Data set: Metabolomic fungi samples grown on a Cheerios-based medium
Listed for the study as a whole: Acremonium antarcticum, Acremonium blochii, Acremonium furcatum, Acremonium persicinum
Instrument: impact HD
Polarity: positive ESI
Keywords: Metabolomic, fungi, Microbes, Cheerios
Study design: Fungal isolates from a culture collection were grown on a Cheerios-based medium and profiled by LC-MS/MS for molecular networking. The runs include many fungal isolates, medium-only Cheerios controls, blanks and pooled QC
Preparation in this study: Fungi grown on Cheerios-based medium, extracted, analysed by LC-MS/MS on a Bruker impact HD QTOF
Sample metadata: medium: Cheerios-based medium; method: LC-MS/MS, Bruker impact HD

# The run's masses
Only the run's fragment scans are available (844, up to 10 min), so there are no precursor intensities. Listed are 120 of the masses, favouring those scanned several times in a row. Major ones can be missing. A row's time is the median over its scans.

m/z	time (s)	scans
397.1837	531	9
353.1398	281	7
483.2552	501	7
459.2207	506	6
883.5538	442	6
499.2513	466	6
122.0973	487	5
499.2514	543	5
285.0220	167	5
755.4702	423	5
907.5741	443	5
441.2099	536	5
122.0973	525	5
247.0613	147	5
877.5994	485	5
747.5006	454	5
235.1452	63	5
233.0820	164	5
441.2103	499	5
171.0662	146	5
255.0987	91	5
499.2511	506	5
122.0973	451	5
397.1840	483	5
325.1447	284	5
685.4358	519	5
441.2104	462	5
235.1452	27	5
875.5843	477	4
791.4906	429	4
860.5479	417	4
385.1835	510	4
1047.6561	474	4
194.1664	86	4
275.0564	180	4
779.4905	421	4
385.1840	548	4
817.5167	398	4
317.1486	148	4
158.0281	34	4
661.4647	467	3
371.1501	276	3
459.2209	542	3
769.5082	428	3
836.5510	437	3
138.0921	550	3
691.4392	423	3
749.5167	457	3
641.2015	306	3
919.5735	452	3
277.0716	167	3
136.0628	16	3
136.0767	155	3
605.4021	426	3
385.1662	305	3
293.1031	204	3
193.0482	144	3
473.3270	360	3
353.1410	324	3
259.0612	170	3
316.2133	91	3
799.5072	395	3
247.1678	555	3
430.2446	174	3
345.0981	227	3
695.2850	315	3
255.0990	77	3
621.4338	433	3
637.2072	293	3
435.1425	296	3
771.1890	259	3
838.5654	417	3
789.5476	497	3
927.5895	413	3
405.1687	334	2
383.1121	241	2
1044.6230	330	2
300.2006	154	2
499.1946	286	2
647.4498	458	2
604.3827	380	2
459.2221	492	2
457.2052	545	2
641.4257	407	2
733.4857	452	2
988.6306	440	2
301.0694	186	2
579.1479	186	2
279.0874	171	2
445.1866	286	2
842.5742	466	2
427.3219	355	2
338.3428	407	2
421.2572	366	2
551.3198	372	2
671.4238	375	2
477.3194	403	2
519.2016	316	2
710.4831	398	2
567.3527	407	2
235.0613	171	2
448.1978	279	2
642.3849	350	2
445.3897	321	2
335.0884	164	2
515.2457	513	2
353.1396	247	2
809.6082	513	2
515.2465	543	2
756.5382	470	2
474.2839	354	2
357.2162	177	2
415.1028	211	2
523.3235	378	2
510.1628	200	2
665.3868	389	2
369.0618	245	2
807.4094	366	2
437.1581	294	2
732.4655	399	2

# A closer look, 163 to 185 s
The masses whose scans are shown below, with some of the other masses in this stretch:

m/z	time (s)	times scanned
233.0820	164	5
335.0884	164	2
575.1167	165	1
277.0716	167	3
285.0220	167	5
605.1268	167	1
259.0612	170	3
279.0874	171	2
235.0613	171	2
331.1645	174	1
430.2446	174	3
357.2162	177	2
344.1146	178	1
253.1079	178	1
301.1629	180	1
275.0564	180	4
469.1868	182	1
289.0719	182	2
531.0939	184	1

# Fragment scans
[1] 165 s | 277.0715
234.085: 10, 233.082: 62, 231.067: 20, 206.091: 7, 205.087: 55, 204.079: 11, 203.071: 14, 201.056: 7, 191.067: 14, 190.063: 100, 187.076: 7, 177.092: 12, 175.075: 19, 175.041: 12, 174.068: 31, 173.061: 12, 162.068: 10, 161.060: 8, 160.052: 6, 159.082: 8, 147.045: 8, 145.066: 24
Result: Level 2: C14H12O6 | [M+H]+ | COc1cc(O)c2c(c1)C1(OC2=O)C(=O)C(=O)CC1C No standard was run, so an isomer is possible.
Assigned peaks: 233.082 C13H13O4+ loss of CO2; 231.067 C13H11O4+ loss of CH2O2; 205.087 C12H13O3+ loss of C2O3; 203.071 C12H11O3+ loss of C2H2O3; 201.056 C12H9O3+ loss of C2H4O3; 187.076 C12H11O2+ loss of C2H2O4; 177.092 C11H13O2+ loss of C3O4; 175.075 C11H11O2+; 175.041 C10H7O3+; 173.061 C11H9O2+; 161.060 C10H9O2+; 159.082 C11H11O+; 147.045 C9H7O2+; 145.066 C10H9O+

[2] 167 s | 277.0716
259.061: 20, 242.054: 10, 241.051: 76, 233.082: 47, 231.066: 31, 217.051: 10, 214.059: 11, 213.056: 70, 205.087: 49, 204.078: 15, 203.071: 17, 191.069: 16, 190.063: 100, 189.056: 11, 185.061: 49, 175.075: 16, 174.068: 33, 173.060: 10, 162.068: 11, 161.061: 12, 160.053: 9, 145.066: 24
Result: [M+H]+ of C14H12O6; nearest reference COc1cc(O)c2c(c1)C1(OC2=O)C(=O)C(=O)CC1C, or a close isomer.
Assigned peaks: 259.061 C14H11O5+ loss of H2O; 233.082 C13H13O4+ loss of CO2; 231.066 C13H11O4+ loss of CH2O2; 205.087 C12H13O3+ loss of C2O3; 203.071 C12H11O3+ loss of C2H2O3; 189.056 C11H9O3+ loss of C3H4O3; 175.075 C11H11O2+; 173.060 C11H9O2+; 161.061 C10H9O2+; 145.066 C10H9O+

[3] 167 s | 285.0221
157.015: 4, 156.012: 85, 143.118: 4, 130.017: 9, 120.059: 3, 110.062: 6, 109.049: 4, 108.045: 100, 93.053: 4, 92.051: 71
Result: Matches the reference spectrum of Sulfachloropyridazine. Formula C10H9ClN4O2S, ion [M+H]+, structure Nc1ccc(S(=O)(=O)Nc2ccc(Cl)nn2)cc1. Isomers are not excluded.
Assigned peaks: 156.012 C6H6NO2S+; 130.017 C4H5ClN3+; 110.062 C6H8NO+; 108.045 C6H6NO+; 92.051 C6H6N+

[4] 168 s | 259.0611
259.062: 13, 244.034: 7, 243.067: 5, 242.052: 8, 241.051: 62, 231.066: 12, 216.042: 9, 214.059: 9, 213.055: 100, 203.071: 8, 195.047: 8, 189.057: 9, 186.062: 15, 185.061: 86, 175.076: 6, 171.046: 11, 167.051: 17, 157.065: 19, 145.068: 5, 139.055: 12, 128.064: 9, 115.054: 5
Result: Comes out with scan 1, and the two masses fit one molecule, C14H12O6, as [M+H]+ there and [M+H-H2O]+ here. That would make the ion C14H11O5+.
Assigned peaks: 259.062 C14H11O5+ precursor; 241.051 C14H9O4+ loss of H2O; 231.066 C13H11O4+ loss of CO; 213.055 C13H9O3+ loss of CH2O2; 203.071 C12H11O3+ loss of C2O2; 195.047 C13H7O2+ loss of CH2O2 + H2O; 189.057 C11H9O3+ loss of C3H2O2; 185.061 C12H9O2+ loss of C2H2O3; 175.076 C11H11O2+ loss of C3O3; 171.046 C11H7O2+ loss of C3H4O3; 167.051 C12H7O+ loss of C2H4O4; 157.065 C11H9O+; 139.055 C11H7+; 115.054 C9H7+

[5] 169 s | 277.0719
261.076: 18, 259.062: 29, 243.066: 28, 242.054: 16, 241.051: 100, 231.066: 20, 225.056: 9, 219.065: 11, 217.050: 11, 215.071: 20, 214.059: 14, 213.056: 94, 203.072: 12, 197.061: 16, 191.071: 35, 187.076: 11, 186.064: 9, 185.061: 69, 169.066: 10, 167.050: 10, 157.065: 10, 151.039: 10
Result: Likely formula C14H12O6 ([M+H]+, ion C14H13O6+). (p = 0.94).
Assigned peaks: 259.062 C14H11O5+ loss of H2O; 241.051 C14H9O4+ loss of 2 H2O; 231.066 C13H11O4+ loss of CH2O2; 219.065 C12H11O4+ loss of C2H2O2; 217.050 C12H9O4+ loss of C2H4O2; 215.071 C13H11O3+ loss of CH2O3; 213.056 C13H9O3+ loss of CH2O2 + H2O; 203.072 C12H11O3+ loss of C2H2O3; 197.061 C13H9O2+ loss of CH4O4; 191.071 C11H11O3+ loss of C3H2O3; 187.076 C12H11O2+ loss of C2H2O4; 185.061 C12H9O2+ loss of C2H4O4; 169.066 C12H9O+; 167.050 C12H7O+; 157.065 C11H9O+; 151.039 C8H7O3+

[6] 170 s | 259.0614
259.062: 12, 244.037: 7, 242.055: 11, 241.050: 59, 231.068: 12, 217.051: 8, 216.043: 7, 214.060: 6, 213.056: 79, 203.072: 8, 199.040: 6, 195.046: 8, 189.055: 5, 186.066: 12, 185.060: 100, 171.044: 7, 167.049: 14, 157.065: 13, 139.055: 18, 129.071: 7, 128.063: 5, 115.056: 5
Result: Appears at about the same time as scan 1, and together they fit one molecule, C14H12O6, as [M+H]+ there and [M+H-H2O]+ here. That would make the ion C14H11O5+.
Assigned peaks: 259.062 C14H11O5+ precursor; 241.050 C14H9O4+ loss of H2O; 231.068 C13H11O4+ loss of CO; 217.051 C12H9O4+ loss of C2H2O; 213.056 C13H9O3+ loss of CH2O2; 203.072 C12H11O3+ loss of C2O2; 199.040 C12H7O3+ loss of C2H4O2; 195.046 C13H7O2+ loss of CH2O2 + H2O; 189.055 C11H9O3+ loss of C3H2O2; 185.060 C12H9O2+ loss of C2H2O3; 171.044 C11H7O2+ loss of C3H4O3; 167.049 C12H7O+ loss of C2H4O4; 157.065 C11H9O+; 139.055 C11H7+; 129.071 C10H9+; 115.056 C9H7+

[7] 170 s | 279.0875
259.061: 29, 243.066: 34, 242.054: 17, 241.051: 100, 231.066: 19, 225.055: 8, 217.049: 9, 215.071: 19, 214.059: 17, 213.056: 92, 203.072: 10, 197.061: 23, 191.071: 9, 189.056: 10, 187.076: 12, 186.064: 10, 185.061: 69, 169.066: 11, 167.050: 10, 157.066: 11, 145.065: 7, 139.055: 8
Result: Likely formula C14H14O6 ([M+H]+, ion C14H15O6+). (p = 0.96).
Assigned peaks: 243.066 C14H11O4+ loss of 2 H2O; 231.066 C13H11O4+ loss of CH4O2; 225.055 C14H9O3+ loss of 3 H2O; 217.049 C12H9O4+ loss of C2H6O2; 215.071 C13H11O3+ loss of CH2O2 + H2O; 213.056 C13H9O3+; 203.072 C12H11O3+ loss of C2H4O3; 197.061 C13H9O2+; 191.071 C11H11O3+ loss of C3H4O3; 189.056 C11H9O3+ loss of C3H6O3; 187.076 C12H11O2+ loss of C2H4O4; 185.061 C12H9O2+ loss of C2H6O4; 169.066 C12H9O+; 167.050 C12H7O+; 157.066 C11H9O+; 145.065 C10H9O+; 139.055 C11H7+

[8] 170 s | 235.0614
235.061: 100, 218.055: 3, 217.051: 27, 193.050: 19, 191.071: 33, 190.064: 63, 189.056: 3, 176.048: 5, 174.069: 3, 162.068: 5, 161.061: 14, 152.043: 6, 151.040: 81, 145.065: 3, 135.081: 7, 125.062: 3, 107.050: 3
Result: Likely formula C12H10O5 ([M+H]+, ion C12H11O5+). (p = 1.00).
Assigned peaks: 235.061 C12H11O5+ precursor; 217.051 C12H9O4+ loss of H2O; 193.050 C10H9O4+ loss of C2H2O; 191.071 C11H11O3+ loss of CO2; 161.061 C10H9O2+ loss of C2H2O3; 151.040 C8H7O3+ loss of C4H4O2; 135.081 C9H11O+ loss of C3O4
Candidates for C12H10O5 [M+H]+, with the chance of each: 9% Cc1cc(O)cc2oc(CC(=O)O)cc(=O)c12 (in silico); 5% 2-(5-hydroxy-7-methyl-2-oxochromen-4-yl)acetic acid, Cc1cc(O)c2c(CC(=O)O)cc(=O)oc2c1; 3% COc1ccc2c(CC(=O)O)cc(=O)oc2c1; 83% other

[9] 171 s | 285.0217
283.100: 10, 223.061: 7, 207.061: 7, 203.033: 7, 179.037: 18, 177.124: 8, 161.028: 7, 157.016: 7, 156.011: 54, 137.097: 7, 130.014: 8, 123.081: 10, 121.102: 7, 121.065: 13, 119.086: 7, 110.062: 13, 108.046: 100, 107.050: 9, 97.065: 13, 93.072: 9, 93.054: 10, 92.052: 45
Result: Tentatively Sulfachloropyridazine, Nc1ccc(S(=O)(=O)Nc2ccc(Cl)nn2)cc1 (C10H9ClN4O2S, [M+H]+). (p = 0.62). Likely class: Benzene and substituted derivatives.
Assigned peaks: 203.033 C6H8ClN4O2+ loss of C4H2S; 121.065 C8H9O+; 110.062 C6H8NO+; 108.046 C6H6NO+; 107.050 C7H7O+; 97.065 C6H9O+; 93.072 C7H9+
Candidates for C10H9ClN4O2S [M+H]+, with the chance of each: 62% Sulfachloropyridazine, Nc1ccc(S(=O)(=O)Nc2ccc(Cl)nn2)cc1; 16% Sulfaclozine, Nc1ccc(S(=O)(=O)Nc2cncc(Cl)n2)cc1; 4% sulfachlorpyrazine, Nc1ccc(S(=O)(=O)Nc2cnc(Cl)cn2)cc1; 18% other

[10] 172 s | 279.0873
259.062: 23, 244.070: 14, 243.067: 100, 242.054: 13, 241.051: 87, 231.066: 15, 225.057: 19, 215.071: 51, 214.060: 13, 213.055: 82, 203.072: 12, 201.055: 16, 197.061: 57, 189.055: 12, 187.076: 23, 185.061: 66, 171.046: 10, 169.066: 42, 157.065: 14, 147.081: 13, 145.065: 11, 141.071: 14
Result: Likely formula C14H14O6 ([M+H]+, ion C14H15O6+). (p = 0.96).
Assigned peaks: 243.067 C14H11O4+ loss of 2 H2O; 231.066 C13H11O4+ loss of CH4O2; 225.057 C14H9O3+ loss of 3 H2O; 215.071 C13H11O3+ loss of CH2O2 + H2O; 213.055 C13H9O3+; 203.072 C12H11O3+ loss of C2H4O3; 201.055 C12H9O3+ loss of C2H6O3; 197.061 C13H9O2+; 189.055 C11H9O3+ loss of C3H6O3; 187.076 C12H11O2+ loss of C2H4O4; 185.061 C12H9O2+ loss of C2H6O4; 171.046 C11H7O2+; 169.066 C12H9O+; 157.065 C11H9O+; 147.081 C10H11O+; 145.065 C10H9O+; 141.071 C11H9+

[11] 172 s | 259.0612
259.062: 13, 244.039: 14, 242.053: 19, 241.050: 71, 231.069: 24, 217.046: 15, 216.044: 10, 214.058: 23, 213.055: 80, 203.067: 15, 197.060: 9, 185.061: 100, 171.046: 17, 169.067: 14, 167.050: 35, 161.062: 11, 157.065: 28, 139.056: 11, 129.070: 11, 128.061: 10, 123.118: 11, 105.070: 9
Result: Elutes with scan 1, and together they fit one molecule, C14H12O6, as [M+H]+ there and [M+H-H2O]+ here. The ion is then C14H11O5+.
Assigned peaks: 259.062 C14H11O5+ precursor; 241.050 C14H9O4+ loss of H2O; 231.069 C13H11O4+ loss of CO; 213.055 C13H9O3+ loss of CH2O2; 197.060 C13H9O2+ loss of CH2O3; 185.061 C12H9O2+ loss of C2H2O3; 171.046 C11H7O2+ loss of C3H4O3; 169.067 C12H9O+ loss of C2H2O4; 167.050 C12H7O+ loss of C2H4O4; 161.062 C10H9O2+ loss of C4H2O3; 157.065 C11H9O+; 139.056 C11H7+; 129.070 C10H9+

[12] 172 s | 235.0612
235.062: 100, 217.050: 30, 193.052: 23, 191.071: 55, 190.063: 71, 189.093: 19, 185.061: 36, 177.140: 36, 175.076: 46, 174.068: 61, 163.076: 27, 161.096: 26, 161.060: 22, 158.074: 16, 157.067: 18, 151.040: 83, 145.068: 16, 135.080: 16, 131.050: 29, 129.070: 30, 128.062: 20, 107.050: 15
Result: Likely formula C12H10O5 ([M+H]+, ion C12H11O5+). (p = 0.98).
Assigned peaks: 235.062 C12H11O5+ precursor; 217.050 C12H9O4+ loss of H2O; 193.052 C10H9O4+ loss of C2H2O; 191.071 C11H11O3+ loss of CO2; 163.076 C10H11O2+ loss of C2O3; 161.060 C10H9O2+ loss of C2H2O3; 157.067 C11H9O+ loss of CH2O4; 151.040 C8H7O3+ loss of C4H4O2; 135.080 C9H11O+ loss of C3O4; 131.050 C9H7O+; 129.070 C10H9+; 107.050 C7H7O+
Candidates for C12H10O5 [M+H]+, with the chance of each: 21% COc1ccc2c(CC(=O)O)cc(=O)oc2c1; 4% 2-(7-hydroxy-8-methyl-2-oxochromen-4-yl)acetic acid, Cc1c(O)ccc2c(CC(=O)O)cc(=O)oc12; 4% 2-(5-hydroxy-7-methyl-2-oxochromen-4-yl)acetic acid, Cc1cc(O)c2c(CC(=O)O)cc(=O)oc2c1; 71% other

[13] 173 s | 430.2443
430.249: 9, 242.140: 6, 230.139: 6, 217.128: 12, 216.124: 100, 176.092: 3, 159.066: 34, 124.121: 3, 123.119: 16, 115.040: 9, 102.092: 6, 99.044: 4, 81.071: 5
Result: [M+H]+ of C21H35NO8, probably COC(=O)CCC(=O)OCCN1C(C)(C)CC(OC(=O)CCC(=O)OC)CC1(C)C. (p = 0.77).
Assigned peaks: 430.249 C21H36NO8+ precursor; 242.140 C12H20NO4+; 230.139 C11H20NO4+; 216.124 C10H18NO4+; 159.066 C7H11O4+; 123.119 C9H15+; 115.040 C5H7O3+; 102.092 C5H12NO+; 81.071 C6H9+
Candidates for C21H35NO8 [M+H]+, with the chance of each: 77% COC(=O)CCC(=O)OCCN1C(C)(C)CC(OC(=O)CCC(=O)OC)CC1(C)C; 23% other

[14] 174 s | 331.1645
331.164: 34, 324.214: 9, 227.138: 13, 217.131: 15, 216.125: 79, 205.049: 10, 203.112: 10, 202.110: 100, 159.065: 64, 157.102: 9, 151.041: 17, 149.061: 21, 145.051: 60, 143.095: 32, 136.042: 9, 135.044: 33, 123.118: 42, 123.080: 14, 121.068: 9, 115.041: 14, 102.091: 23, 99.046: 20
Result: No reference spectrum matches. No confident formula. Low-mass fragments fit 123.118 C9H15+.

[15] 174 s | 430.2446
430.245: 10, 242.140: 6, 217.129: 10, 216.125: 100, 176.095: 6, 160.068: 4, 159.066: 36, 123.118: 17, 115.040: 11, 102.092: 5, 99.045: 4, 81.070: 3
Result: [M+H]+ of C21H35NO8, probably COC(=O)CCC(=O)OCCN1C(C)(C)CC(OC(=O)CCC(=O)OC)CC1(C)C. (p = 0.78). Likely class: Carboxylic acids and derivatives.
Assigned peaks: 430.245 C21H36NO8+ precursor; 242.140 C12H20NO4+; 216.125 C10H18NO4+; 176.095 C7H14NO4+; 159.066 C7H11O4+; 123.118 C9H15+; 115.040 C5H7O3+; 102.092 C5H12NO+
Candidates for C21H35NO8 [M+H]+, with the chance of each: 78% COC(=O)CCC(=O)OCCN1C(C)(C)CC(OC(=O)CCC(=O)OC)CC1(C)C; 22% other

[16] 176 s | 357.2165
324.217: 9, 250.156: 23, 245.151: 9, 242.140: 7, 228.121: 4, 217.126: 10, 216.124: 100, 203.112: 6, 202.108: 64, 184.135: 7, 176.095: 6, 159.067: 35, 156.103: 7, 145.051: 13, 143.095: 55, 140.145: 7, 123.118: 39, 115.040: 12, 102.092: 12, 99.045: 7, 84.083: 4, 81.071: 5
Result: Probably not a sample metabolite as such: magnesium adduct ion, MgC17H34N2O2Cl+. (p = 0.51)

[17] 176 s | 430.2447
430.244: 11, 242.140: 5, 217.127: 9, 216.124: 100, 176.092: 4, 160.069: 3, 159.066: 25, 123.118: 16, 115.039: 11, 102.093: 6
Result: [M+H]+ of C21H35NO8, probably COC(=O)CCC(=O)OCCN1C(C)(C)CC(OC(=O)CCC(=O)OC)CC1(C)C. (p = 0.78).
Assigned peaks: 430.244 C21H36NO8+ precursor; 242.140 C12H20NO4+; 216.124 C10H18NO4+; 159.066 C7H11O4+; 123.118 C9H15+; 115.039 C5H7O3+; 102.093 C5H12NO+
Candidates for C21H35NO8 [M+H]+, with the chance of each: 78% COC(=O)CCC(=O)OCCN1C(C)(C)CC(OC(=O)CCC(=O)OC)CC1(C)C; 22% other

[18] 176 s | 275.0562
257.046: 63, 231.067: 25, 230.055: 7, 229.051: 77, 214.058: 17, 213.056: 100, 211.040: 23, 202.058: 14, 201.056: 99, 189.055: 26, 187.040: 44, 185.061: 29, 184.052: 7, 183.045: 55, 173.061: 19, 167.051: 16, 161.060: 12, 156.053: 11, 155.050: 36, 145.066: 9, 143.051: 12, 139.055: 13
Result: Likely formula C14H10O6 ([M+H]+, ion C14H11O6+). (p = 0.85).
Assigned peaks: 257.046 C14H9O5+ loss of H2O; 231.067 C13H11O4+ loss of CO2; 229.051 C13H9O4+ loss of CH2O2; 213.056 C13H9O3+ loss of CH2O3; 211.040 C13H7O3+ loss of CH2O2 + H2O; 201.056 C12H9O3+ loss of C2H2O3; 189.055 C11H9O3+ loss of C3H2O3; 187.040 C11H7O3+ loss of C3H4O3; 185.061 C12H9O2+ loss of C2H2O4; 183.045 C12H7O2+ loss of C2H4O4; 173.061 C11H9O2+; 167.051 C12H7O+; 161.060 C10H9O2+; 155.050 C11H7O+; 145.066 C10H9O+; 143.051 C10H7O+; 139.055 C11H7+

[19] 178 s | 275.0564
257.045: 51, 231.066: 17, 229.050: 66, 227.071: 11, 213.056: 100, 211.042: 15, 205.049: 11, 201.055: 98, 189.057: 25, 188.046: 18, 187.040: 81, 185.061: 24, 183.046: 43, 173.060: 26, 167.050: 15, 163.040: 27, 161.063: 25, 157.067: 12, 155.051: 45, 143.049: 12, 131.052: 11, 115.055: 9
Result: Likely formula C14H10O6 ([M+H]+, ion C14H11O6+). (p = 0.84).
Assigned peaks: 257.045 C14H9O5+ loss of H2O; 231.066 C13H11O4+ loss of CO2; 229.050 C13H9O4+ loss of CH2O2; 213.056 C13H9O3+ loss of CH2O3; 211.042 C13H7O3+ loss of CH2O2 + H2O; 205.049 C11H9O4+ loss of C3H2O2; 201.055 C12H9O3+ loss of C2H2O3; 189.057 C11H9O3+ loss of C3H2O3; 187.040 C11H7O3+ loss of C3H4O3; 185.061 C12H9O2+ loss of C2H2O4; 183.046 C12H7O2+ loss of C2H4O4; 173.060 C11H9O2+; 167.050 C12H7O+; 163.040 C9H7O3+; 157.067 C11H9O+; 155.051 C11H7O+; 143.049 C10H7O+; 131.052 C9H7O+; 115.055 C9H7+

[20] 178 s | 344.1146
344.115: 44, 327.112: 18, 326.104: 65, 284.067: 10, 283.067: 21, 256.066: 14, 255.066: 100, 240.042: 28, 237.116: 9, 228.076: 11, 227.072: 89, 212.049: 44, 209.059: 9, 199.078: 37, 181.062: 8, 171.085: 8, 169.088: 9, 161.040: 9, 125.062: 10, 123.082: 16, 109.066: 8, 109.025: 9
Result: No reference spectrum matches. No confident formula. Losses from the precursor: H2O to 326.104.

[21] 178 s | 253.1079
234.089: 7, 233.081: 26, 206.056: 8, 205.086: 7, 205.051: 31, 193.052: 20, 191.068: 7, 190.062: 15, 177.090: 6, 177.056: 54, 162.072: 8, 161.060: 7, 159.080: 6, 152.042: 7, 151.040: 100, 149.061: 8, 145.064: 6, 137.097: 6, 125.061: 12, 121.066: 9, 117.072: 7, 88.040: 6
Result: Likely formula C13H16O5 ([M+H]+, ion C13H17O5+). (p = 0.80).
Assigned peaks: 205.086 C12H13O3+ loss of CH4O2; 205.051 C11H9O4+; 193.052 C10H9O4+ loss of C3H8O; 177.056 C10H9O3+ loss of C3H8O2; 161.060 C10H9O2+ loss of C3H8O3; 159.080 C11H11O+ loss of C2H6O4; 151.040 C8H7O3+; 149.061 C9H9O2+; 145.064 C10H9O+; 137.097 C9H13O+; 125.061 C7H9O2+; 121.066 C8H9O+; 117.072 C9H9+
Candidates for C13H16O5 [M+H]+, with the chance of each: 12% grandinol, Cc1c(O)c(C=O)c(O)c(C(=O)CC(C)C)c1O; 88% other

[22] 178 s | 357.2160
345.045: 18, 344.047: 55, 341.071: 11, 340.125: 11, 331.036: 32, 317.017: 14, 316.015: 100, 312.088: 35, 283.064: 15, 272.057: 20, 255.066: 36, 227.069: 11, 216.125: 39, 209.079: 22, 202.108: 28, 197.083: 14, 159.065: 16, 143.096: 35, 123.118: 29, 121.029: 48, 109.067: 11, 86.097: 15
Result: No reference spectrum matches. No confident formula. Low-mass fragments fit 86.097 C5H12N+. Possible markers: 86.097 (leucine or isoleucine immonium).

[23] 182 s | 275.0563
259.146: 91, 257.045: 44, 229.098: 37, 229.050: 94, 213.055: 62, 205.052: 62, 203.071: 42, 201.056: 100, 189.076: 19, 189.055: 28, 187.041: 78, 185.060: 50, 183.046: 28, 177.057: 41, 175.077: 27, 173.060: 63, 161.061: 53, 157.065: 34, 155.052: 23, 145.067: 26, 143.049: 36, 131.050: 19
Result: Likely formula C14H10O6 ([M+H]+, ion C14H11O6+). (p = 0.84).
Assigned peaks: 257.045 C14H9O5+ loss of H2O; 229.050 C13H9O4+ loss of CH2O2; 213.055 C13H9O3+ loss of CH2O3; 205.052 C11H9O4+ loss of C3H2O2; 203.071 C12H11O3+ loss of C2O3; 201.056 C12H9O3+ loss of C2H2O3; 189.055 C11H9O3+ loss of C3H2O3; 187.041 C11H7O3+ loss of C3H4O3; 185.060 C12H9O2+ loss of C2H2O4; 183.046 C12H7O2+ loss of C2H4O4; 177.057 C10H9O3+ loss of C4H2O3; 175.077 C11H11O2+ loss of C3O4; 173.060 C11H9O2+; 161.061 C10H9O2+; 157.065 C11H9O+; 155.052 C11H7O+; 145.067 C10H9O+; 143.049 C10H7O+; 131.050 C9H7O+

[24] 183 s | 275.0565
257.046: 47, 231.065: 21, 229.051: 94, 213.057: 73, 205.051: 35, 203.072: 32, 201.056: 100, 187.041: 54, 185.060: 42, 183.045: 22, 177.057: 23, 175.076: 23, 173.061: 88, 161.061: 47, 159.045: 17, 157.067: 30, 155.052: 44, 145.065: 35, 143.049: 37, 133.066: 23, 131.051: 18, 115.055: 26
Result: Likely formula C14H10O6 ([M+H]+, ion C14H11O6+). (p = 0.91).
Assigned peaks: 257.046 C14H9O5+ loss of H2O; 231.065 C13H11O4+ loss of CO2; 229.051 C13H9O4+ loss of CH2O2; 213.057 C13H9O3+ loss of CH2O3; 205.051 C11H9O4+ loss of C3H2O2; 203.072 C12H11O3+ loss of C2O3; 201.056 C12H9O3+ loss of C2H2O3; 187.041 C11H7O3+ loss of C3H4O3; 185.060 C12H9O2+ loss of C2H2O4; 183.045 C12H7O2+ loss of C2H4O4; 177.057 C10H9O3+ loss of C4H2O3; 175.076 C11H11O2+ loss of C3O4; 173.061 C11H9O2+; 161.061 C10H9O2+; 159.045 C10H7O2+; 157.067 C11H9O+; 155.052 C11H7O+; 145.065 C10H9O+; 143.049 C10H7O+; 131.051 C9H7O+; 115.055 C9H7+

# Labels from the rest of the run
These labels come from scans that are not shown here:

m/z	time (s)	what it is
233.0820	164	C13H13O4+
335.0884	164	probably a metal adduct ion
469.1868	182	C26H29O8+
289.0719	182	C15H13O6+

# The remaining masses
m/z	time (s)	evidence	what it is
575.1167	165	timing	probably [2M+Na]+ of the molecule that gives 277.0716 (putatively COc1cc(O)c2c(c1)C1(OC2=O)C(=O)C(=O)CC1C)
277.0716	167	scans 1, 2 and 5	putatively COc1cc(O)c2c(c1)C1(OC2=O)C(=O)C(=O)CC1C, C14H12O6 [M+H]+
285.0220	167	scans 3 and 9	putatively Sulfachloropyridazine, C10H9ClN4O2S [M+H]+, often an added standard
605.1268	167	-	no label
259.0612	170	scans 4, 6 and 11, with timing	probably [M+H-H2O]+ of the molecule that gives 277.0716 (putatively COc1cc(O)c2c(c1)C1(OC2=O)C(=O)C(=O)CC1C)
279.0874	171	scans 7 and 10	probably C14H14O6 [M+H]+
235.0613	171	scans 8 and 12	probably C12H10O5 [M+H]+
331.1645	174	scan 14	no label
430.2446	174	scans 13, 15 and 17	likely COC(=O)CCC(=O)OCCN1C(C)(C)CC(OC(=O)CCC(=O)OC)CC1(C)C, C21H35NO8 [M+H]+, usually a lab contaminant
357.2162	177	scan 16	probably a magnesium adduct ion
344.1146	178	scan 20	no label
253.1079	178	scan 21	probably C13H16O5 [M+H]+
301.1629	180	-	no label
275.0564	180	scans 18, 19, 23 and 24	probably C14H10O6 [M+H]+
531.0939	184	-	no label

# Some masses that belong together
- At 167 s, 3 masses probably come from one molecule, putatively COc1cc(O)c2c(c1)C1(OC2=O)C(=O)C(=O)CC1C (C14H12O6): 277.0716 [M+H]+, 259.0612 [M+H-H2O]+ and 575.1167 [2M+Na]+.